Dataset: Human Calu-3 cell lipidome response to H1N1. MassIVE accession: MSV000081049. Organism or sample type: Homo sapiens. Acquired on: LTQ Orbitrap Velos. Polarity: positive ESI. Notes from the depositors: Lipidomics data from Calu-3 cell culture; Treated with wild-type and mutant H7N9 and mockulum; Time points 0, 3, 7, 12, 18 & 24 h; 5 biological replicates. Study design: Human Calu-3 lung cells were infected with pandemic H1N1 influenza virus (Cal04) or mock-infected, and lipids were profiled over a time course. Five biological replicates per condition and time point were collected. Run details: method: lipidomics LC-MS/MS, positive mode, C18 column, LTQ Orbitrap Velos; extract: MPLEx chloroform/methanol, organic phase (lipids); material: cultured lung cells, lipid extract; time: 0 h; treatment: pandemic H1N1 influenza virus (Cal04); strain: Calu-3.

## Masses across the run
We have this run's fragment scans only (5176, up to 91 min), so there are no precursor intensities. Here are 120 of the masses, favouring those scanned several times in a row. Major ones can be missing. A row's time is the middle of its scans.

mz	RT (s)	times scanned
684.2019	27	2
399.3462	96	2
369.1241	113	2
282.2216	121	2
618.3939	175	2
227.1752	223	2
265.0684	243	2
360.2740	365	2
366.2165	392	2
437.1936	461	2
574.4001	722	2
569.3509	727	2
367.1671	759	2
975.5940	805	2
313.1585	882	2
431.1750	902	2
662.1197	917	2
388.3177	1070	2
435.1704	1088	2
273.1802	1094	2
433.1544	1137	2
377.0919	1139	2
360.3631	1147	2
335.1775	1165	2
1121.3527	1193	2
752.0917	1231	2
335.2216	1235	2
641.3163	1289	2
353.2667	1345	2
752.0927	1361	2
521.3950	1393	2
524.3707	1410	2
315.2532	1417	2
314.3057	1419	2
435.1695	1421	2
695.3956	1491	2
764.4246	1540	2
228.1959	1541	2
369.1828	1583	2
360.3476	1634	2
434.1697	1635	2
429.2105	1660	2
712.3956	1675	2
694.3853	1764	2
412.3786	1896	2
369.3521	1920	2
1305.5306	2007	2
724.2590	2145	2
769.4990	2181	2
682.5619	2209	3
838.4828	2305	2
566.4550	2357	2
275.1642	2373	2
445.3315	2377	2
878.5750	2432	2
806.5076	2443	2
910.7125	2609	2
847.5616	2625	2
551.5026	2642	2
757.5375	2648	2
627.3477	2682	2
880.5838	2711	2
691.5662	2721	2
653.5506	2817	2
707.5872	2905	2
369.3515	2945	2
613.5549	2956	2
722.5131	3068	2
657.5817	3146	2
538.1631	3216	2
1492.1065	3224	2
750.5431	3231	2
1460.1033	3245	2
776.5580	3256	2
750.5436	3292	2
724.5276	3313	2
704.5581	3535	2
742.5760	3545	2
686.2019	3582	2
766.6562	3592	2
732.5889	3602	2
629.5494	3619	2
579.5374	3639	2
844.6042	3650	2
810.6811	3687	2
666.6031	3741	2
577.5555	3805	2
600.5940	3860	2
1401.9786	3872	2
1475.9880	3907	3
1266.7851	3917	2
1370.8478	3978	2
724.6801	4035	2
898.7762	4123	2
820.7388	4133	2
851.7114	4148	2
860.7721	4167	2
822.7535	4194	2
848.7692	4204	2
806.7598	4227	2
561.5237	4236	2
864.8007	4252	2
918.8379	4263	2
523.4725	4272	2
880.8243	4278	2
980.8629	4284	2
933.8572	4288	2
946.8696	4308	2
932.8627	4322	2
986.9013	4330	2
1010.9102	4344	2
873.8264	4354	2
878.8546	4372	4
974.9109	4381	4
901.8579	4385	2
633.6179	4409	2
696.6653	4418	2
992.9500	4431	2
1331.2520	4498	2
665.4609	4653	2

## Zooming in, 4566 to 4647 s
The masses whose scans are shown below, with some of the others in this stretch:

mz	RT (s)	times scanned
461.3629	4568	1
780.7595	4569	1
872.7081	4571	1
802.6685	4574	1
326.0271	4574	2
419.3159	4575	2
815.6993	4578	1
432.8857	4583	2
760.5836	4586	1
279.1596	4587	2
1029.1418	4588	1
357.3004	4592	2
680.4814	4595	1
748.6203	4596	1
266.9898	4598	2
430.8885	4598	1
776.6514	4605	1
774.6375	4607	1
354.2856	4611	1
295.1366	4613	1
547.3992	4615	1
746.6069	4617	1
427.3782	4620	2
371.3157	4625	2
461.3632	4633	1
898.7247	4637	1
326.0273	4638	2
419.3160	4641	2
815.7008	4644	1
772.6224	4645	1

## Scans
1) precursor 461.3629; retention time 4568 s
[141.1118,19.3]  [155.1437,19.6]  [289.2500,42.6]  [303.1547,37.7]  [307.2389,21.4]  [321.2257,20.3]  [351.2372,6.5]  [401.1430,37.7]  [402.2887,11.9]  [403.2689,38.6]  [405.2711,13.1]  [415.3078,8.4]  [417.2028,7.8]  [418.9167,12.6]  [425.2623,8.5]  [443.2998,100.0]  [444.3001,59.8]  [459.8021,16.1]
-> Best ion formula, uncertain: C29H49O4+. This scan alone may not settle the call.

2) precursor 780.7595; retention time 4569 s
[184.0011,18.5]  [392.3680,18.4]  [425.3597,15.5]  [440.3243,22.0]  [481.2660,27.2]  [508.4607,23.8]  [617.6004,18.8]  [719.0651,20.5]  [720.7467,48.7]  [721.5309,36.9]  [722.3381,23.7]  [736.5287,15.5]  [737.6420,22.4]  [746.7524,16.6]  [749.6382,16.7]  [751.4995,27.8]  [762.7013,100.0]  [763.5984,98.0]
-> Best ion formula, uncertain: C53H98NO2+.

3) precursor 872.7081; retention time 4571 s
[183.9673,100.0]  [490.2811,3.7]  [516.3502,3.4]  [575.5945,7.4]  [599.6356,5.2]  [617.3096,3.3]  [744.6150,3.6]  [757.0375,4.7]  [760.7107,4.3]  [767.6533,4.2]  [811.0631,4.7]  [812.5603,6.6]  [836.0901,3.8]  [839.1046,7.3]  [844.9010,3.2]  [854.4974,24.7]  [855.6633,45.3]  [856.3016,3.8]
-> Best ion formula, uncertain: C50H99NO8P+. This scan alone may not settle the call.

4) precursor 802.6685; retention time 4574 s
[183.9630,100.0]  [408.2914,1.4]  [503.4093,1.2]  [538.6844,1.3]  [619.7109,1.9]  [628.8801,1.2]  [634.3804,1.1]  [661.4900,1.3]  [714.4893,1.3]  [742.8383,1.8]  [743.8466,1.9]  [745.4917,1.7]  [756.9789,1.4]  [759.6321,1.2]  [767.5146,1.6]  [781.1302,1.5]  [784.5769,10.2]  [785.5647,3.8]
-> Best ion formula, uncertain: C46H93NO7P+. This scan alone may not settle the call.

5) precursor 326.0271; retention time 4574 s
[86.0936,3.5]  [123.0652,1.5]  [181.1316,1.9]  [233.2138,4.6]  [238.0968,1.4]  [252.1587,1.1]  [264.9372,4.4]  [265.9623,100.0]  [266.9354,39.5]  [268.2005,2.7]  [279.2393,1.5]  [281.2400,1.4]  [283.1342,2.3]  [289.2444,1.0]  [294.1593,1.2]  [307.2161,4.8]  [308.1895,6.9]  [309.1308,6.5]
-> Likely inorganic or metal-containing ion. This scan alone may not settle the call.

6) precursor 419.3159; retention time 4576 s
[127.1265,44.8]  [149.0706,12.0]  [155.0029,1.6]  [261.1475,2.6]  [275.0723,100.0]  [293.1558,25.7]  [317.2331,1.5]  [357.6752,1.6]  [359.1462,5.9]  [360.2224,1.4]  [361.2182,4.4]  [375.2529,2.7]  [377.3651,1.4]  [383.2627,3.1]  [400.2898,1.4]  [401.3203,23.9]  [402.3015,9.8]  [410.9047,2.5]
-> Best ion formula, uncertain: C26H43O4+. This scan alone may not settle the call. Some main peaks are unassigned, so the spectrum may be mixed.

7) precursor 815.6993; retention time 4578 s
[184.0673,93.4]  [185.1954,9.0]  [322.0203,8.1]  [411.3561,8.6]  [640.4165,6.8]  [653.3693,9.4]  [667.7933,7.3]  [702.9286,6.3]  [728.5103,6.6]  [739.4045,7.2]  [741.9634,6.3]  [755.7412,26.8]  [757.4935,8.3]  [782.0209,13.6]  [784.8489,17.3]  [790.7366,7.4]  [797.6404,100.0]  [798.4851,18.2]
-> Best ion formula, uncertain: C47H96N2O6P+.

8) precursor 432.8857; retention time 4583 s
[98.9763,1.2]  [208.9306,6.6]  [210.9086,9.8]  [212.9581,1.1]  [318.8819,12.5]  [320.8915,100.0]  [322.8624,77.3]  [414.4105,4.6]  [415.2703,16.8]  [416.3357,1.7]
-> Likely inorganic or metal-containing ion. This scan alone may not settle the call.

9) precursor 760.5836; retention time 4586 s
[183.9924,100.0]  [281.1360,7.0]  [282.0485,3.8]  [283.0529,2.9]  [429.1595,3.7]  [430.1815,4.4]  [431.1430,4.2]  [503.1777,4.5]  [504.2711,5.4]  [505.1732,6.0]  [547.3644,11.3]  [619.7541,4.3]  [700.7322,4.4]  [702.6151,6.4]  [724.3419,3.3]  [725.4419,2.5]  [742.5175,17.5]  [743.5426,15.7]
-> Best ion formula, uncertain: C42H83NO8P+.
Peak formulas, by exact mass:
- 183.9924: C7H5O4P+•

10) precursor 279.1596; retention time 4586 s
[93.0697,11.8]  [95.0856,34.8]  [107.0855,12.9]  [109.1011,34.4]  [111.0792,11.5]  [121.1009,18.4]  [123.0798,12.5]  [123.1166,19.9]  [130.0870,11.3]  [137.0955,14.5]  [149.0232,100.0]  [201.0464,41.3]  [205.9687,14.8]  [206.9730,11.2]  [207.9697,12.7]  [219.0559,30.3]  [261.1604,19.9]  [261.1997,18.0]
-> C16H23O4+; most likely C16H22O4 as [M+H]+. No structure assigned.
Peak formulas, by exact mass:
- 93.0697: C7H9+
- 95.0856: C7H11+
- 107.0855: C8H11+
- 109.1011: C8H13+
- 121.1009: C9H13+
- 123.0798: C8H11O+
- 123.1166: C9H15+
- 137.0955: C9H13O+
- 149.0232: C8H5O3+

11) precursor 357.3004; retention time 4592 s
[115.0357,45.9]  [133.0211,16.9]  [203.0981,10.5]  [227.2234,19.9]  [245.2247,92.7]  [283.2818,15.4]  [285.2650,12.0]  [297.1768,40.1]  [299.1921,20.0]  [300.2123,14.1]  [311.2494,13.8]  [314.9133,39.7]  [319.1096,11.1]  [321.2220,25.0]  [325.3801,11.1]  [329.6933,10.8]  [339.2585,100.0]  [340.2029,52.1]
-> Best ion formula, uncertain: C21H41O4+. This scan alone may not settle the call. Some main peaks are unassigned, so the spectrum may be mixed.

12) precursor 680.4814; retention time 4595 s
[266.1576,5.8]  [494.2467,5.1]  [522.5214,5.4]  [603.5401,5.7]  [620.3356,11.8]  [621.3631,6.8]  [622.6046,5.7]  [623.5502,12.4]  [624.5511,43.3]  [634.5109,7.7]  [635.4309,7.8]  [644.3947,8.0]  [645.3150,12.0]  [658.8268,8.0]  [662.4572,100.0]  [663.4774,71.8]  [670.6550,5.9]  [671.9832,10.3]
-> Best ion formula, uncertain: C42H67NO4P+. Another ion of the same compound would help confirm this.

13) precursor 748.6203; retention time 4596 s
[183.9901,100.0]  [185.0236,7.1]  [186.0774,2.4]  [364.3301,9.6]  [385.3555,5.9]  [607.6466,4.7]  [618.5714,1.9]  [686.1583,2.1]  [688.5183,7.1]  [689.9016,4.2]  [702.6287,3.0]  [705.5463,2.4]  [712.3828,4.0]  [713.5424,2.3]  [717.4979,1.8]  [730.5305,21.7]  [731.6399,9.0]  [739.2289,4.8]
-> Best ion formula, uncertain: C42H87NO7P+. This scan alone may not settle the call. Some main peaks are unassigned, so the spectrum may be mixed.

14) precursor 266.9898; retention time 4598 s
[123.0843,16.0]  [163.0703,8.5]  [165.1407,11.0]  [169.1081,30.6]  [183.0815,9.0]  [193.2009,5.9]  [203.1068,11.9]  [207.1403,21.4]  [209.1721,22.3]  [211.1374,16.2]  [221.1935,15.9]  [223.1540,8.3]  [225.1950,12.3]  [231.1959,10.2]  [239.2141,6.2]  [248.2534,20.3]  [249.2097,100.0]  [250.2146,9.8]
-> Likely inorganic or metal-containing ion. This scan alone may not settle the call.

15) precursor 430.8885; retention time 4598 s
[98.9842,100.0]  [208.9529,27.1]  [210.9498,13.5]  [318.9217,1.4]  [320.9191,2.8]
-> Likely inorganic or metal-containing ion.

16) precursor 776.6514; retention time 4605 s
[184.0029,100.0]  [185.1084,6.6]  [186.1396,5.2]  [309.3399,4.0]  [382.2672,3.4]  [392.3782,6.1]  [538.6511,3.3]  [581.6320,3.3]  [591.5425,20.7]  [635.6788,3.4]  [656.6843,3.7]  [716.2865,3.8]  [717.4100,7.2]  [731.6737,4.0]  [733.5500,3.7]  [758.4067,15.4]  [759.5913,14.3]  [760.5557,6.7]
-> Best ion formula, uncertain: C44H91NO7P+. This scan alone may not settle the call.

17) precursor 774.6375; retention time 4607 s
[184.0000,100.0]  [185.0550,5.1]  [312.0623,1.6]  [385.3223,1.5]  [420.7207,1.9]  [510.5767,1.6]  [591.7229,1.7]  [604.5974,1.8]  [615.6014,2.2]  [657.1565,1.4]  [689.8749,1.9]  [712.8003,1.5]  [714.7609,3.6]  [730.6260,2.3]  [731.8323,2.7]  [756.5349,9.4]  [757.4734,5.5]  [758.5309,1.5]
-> Probably PC O-36:1, C44H88NO7P, as [M+H]+. This scan alone may not settle the call.
Peak formulas, by exact mass:
- 184.0000: C3H7NO6P+

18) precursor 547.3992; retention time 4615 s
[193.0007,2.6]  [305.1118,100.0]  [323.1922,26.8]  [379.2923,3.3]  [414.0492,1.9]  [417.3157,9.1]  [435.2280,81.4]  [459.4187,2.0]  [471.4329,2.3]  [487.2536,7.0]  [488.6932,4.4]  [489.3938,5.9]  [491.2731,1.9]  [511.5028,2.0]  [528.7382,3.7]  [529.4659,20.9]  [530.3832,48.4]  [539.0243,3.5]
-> Composition C33H55O6+; not identified further. This scan alone may not settle the call. Some main peaks are unassigned, so the spectrum may be mixed.

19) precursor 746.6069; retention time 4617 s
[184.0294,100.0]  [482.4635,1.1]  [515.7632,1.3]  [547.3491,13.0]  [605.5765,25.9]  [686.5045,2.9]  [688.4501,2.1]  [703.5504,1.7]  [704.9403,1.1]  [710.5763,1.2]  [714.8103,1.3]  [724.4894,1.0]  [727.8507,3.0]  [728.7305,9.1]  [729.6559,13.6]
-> Best ion formula, uncertain: C42H85NO7P+.

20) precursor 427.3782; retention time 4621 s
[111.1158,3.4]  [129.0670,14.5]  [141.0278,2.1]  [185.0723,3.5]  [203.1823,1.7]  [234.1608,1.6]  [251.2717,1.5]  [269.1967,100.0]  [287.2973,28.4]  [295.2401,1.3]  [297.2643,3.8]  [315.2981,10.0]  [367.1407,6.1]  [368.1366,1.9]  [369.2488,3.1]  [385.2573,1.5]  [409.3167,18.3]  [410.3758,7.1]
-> Composition C26H51O4+; not identified further. This scan alone may not settle the call. Some main peaks are unassigned, so the spectrum may be mixed.

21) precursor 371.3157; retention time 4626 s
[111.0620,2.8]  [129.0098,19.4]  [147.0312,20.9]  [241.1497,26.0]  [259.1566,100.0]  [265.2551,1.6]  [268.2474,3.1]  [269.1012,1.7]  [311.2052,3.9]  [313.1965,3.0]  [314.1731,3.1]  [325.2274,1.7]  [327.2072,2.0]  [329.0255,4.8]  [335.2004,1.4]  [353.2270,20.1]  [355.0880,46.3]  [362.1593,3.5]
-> Composition C22H43O4+; not identified further. This scan alone may not settle the call. Some main peaks are unassigned, so the spectrum may be mixed.

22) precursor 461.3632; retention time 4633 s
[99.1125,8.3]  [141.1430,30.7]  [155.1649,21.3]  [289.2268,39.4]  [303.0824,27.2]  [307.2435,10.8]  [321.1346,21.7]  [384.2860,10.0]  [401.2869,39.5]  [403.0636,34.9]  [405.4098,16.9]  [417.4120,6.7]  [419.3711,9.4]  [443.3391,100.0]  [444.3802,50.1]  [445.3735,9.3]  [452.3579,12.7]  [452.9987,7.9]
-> Best ion formula, uncertain: C29H49O4+. This scan alone may not settle the call. Some main peaks are unassigned, so the spectrum may be mixed.

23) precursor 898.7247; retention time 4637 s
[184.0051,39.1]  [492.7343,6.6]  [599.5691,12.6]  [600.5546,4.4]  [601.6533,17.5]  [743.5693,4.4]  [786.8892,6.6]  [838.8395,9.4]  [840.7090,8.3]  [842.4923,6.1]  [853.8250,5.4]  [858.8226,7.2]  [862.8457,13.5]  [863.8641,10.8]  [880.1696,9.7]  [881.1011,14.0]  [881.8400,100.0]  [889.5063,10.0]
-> Best ion formula, uncertain: C52H101NO8P+. This scan alone may not settle the call.

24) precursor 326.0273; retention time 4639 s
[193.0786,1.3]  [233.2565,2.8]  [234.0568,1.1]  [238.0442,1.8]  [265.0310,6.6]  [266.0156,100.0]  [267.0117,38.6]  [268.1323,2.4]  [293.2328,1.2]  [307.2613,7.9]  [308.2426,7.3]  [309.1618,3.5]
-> Likely inorganic or metal-containing ion. This scan alone may not settle the call.

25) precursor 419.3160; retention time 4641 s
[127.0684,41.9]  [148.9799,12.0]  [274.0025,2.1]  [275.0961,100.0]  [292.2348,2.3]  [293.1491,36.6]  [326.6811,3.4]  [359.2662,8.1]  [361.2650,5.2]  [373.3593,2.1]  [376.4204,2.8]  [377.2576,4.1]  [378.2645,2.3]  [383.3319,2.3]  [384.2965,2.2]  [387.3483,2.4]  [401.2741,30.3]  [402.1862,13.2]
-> Composition C26H43O4+; not identified further. This scan alone may not settle the call. Some main peaks are unassigned, so the spectrum may be mixed.

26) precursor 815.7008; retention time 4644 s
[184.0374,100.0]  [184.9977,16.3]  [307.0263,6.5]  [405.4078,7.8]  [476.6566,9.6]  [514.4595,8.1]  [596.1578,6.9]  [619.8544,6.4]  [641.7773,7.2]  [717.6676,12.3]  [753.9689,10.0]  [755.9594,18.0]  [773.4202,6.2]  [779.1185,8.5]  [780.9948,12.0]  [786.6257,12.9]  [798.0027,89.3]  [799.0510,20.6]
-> Tentatively the lipid SM 42:1;O2 (C47H95N2O6P, [M+H]+).

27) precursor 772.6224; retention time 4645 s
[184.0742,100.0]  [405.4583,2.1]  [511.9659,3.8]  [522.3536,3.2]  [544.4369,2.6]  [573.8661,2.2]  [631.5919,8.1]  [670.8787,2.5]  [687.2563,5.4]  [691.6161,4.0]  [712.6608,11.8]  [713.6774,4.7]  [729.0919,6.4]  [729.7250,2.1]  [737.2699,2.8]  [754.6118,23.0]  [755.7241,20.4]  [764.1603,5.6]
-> Lipid: PC O-36:2 (C44H86NO7P, [M+H]+).
Peak formulas, by exact mass:
- 184.0742: C5H15NO4P+
- 754.6118: C44H85NO6P+

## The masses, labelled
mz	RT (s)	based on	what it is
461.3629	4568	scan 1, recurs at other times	tentatively C29H49O4+ (perhaps background, or a peak's tail)
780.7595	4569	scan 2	tentatively C53H98NO2+
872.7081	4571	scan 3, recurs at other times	tentatively C50H99NO8P+ (perhaps background, or a peak's tail)
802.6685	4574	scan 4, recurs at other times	tentatively C46H93NO7P+ (perhaps background, or a peak's tail)
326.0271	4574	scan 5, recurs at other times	probably an inorganic or metal-containing ion (perhaps background, or a peak's tail)
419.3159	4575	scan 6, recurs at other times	tentatively C26H43O4+ (the spectrum may be mixed) (perhaps background, or a peak's tail)
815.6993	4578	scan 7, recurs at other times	tentatively C47H96N2O6P+ (perhaps background, or a peak's tail)
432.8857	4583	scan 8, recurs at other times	probably an inorganic or metal-containing ion (perhaps background, or a peak's tail)
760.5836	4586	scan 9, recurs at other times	tentatively C42H83NO8P+ (perhaps background, or a peak's tail)
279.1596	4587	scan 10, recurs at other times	probably C16H22O4 [M+H]+ (perhaps background, or a peak's tail)
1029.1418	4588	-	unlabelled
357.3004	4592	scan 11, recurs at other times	tentatively C21H41O4+ (the spectrum may be mixed) (perhaps background, or a peak's tail)
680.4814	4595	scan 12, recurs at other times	tentatively C42H67NO4P+ (perhaps background, or a peak's tail)
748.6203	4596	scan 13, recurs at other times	tentatively C42H87NO7P+ (the spectrum may be mixed) (perhaps background, or a peak's tail)
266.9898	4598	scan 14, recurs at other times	probably an inorganic or metal-containing ion (perhaps background, or a peak's tail)
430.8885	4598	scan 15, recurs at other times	probably an inorganic or metal-containing ion (perhaps background, or a peak's tail)
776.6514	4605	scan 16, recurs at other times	tentatively C44H91NO7P+ (perhaps background, or a peak's tail)
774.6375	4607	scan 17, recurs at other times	likely PC O-36:1, C44H88NO7P [M+H]+ (perhaps background, or a peak's tail)
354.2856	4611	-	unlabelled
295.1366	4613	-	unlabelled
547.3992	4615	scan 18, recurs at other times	probably C33H55O6+ (the spectrum may be mixed) (perhaps background, or a peak's tail)
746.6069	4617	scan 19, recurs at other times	tentatively C42H85NO7P+ (perhaps background, or a peak's tail)
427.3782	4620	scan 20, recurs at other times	probably C26H51O4+ (the spectrum may be mixed) (perhaps background, or a peak's tail)
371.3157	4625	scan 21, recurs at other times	probably C22H43O4+ (the spectrum may be mixed) (perhaps background, or a peak's tail)
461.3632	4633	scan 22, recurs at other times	tentatively C29H49O4+ (the spectrum may be mixed) (perhaps background, or a peak's tail)
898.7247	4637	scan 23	tentatively C52H101NO8P+
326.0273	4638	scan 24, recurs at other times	probably an inorganic or metal-containing ion (perhaps background, or a peak's tail)
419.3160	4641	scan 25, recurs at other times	probably C26H43O4+ (the spectrum may be mixed) (perhaps background, or a peak's tail)
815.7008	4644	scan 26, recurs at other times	tentatively SM 42:1;O2, C47H95N2O6P [M+H]+ (perhaps background, or a peak's tail)
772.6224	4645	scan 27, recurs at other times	PC O-36:2, C44H86NO7P [M+H]+ (perhaps background, or a peak's tail)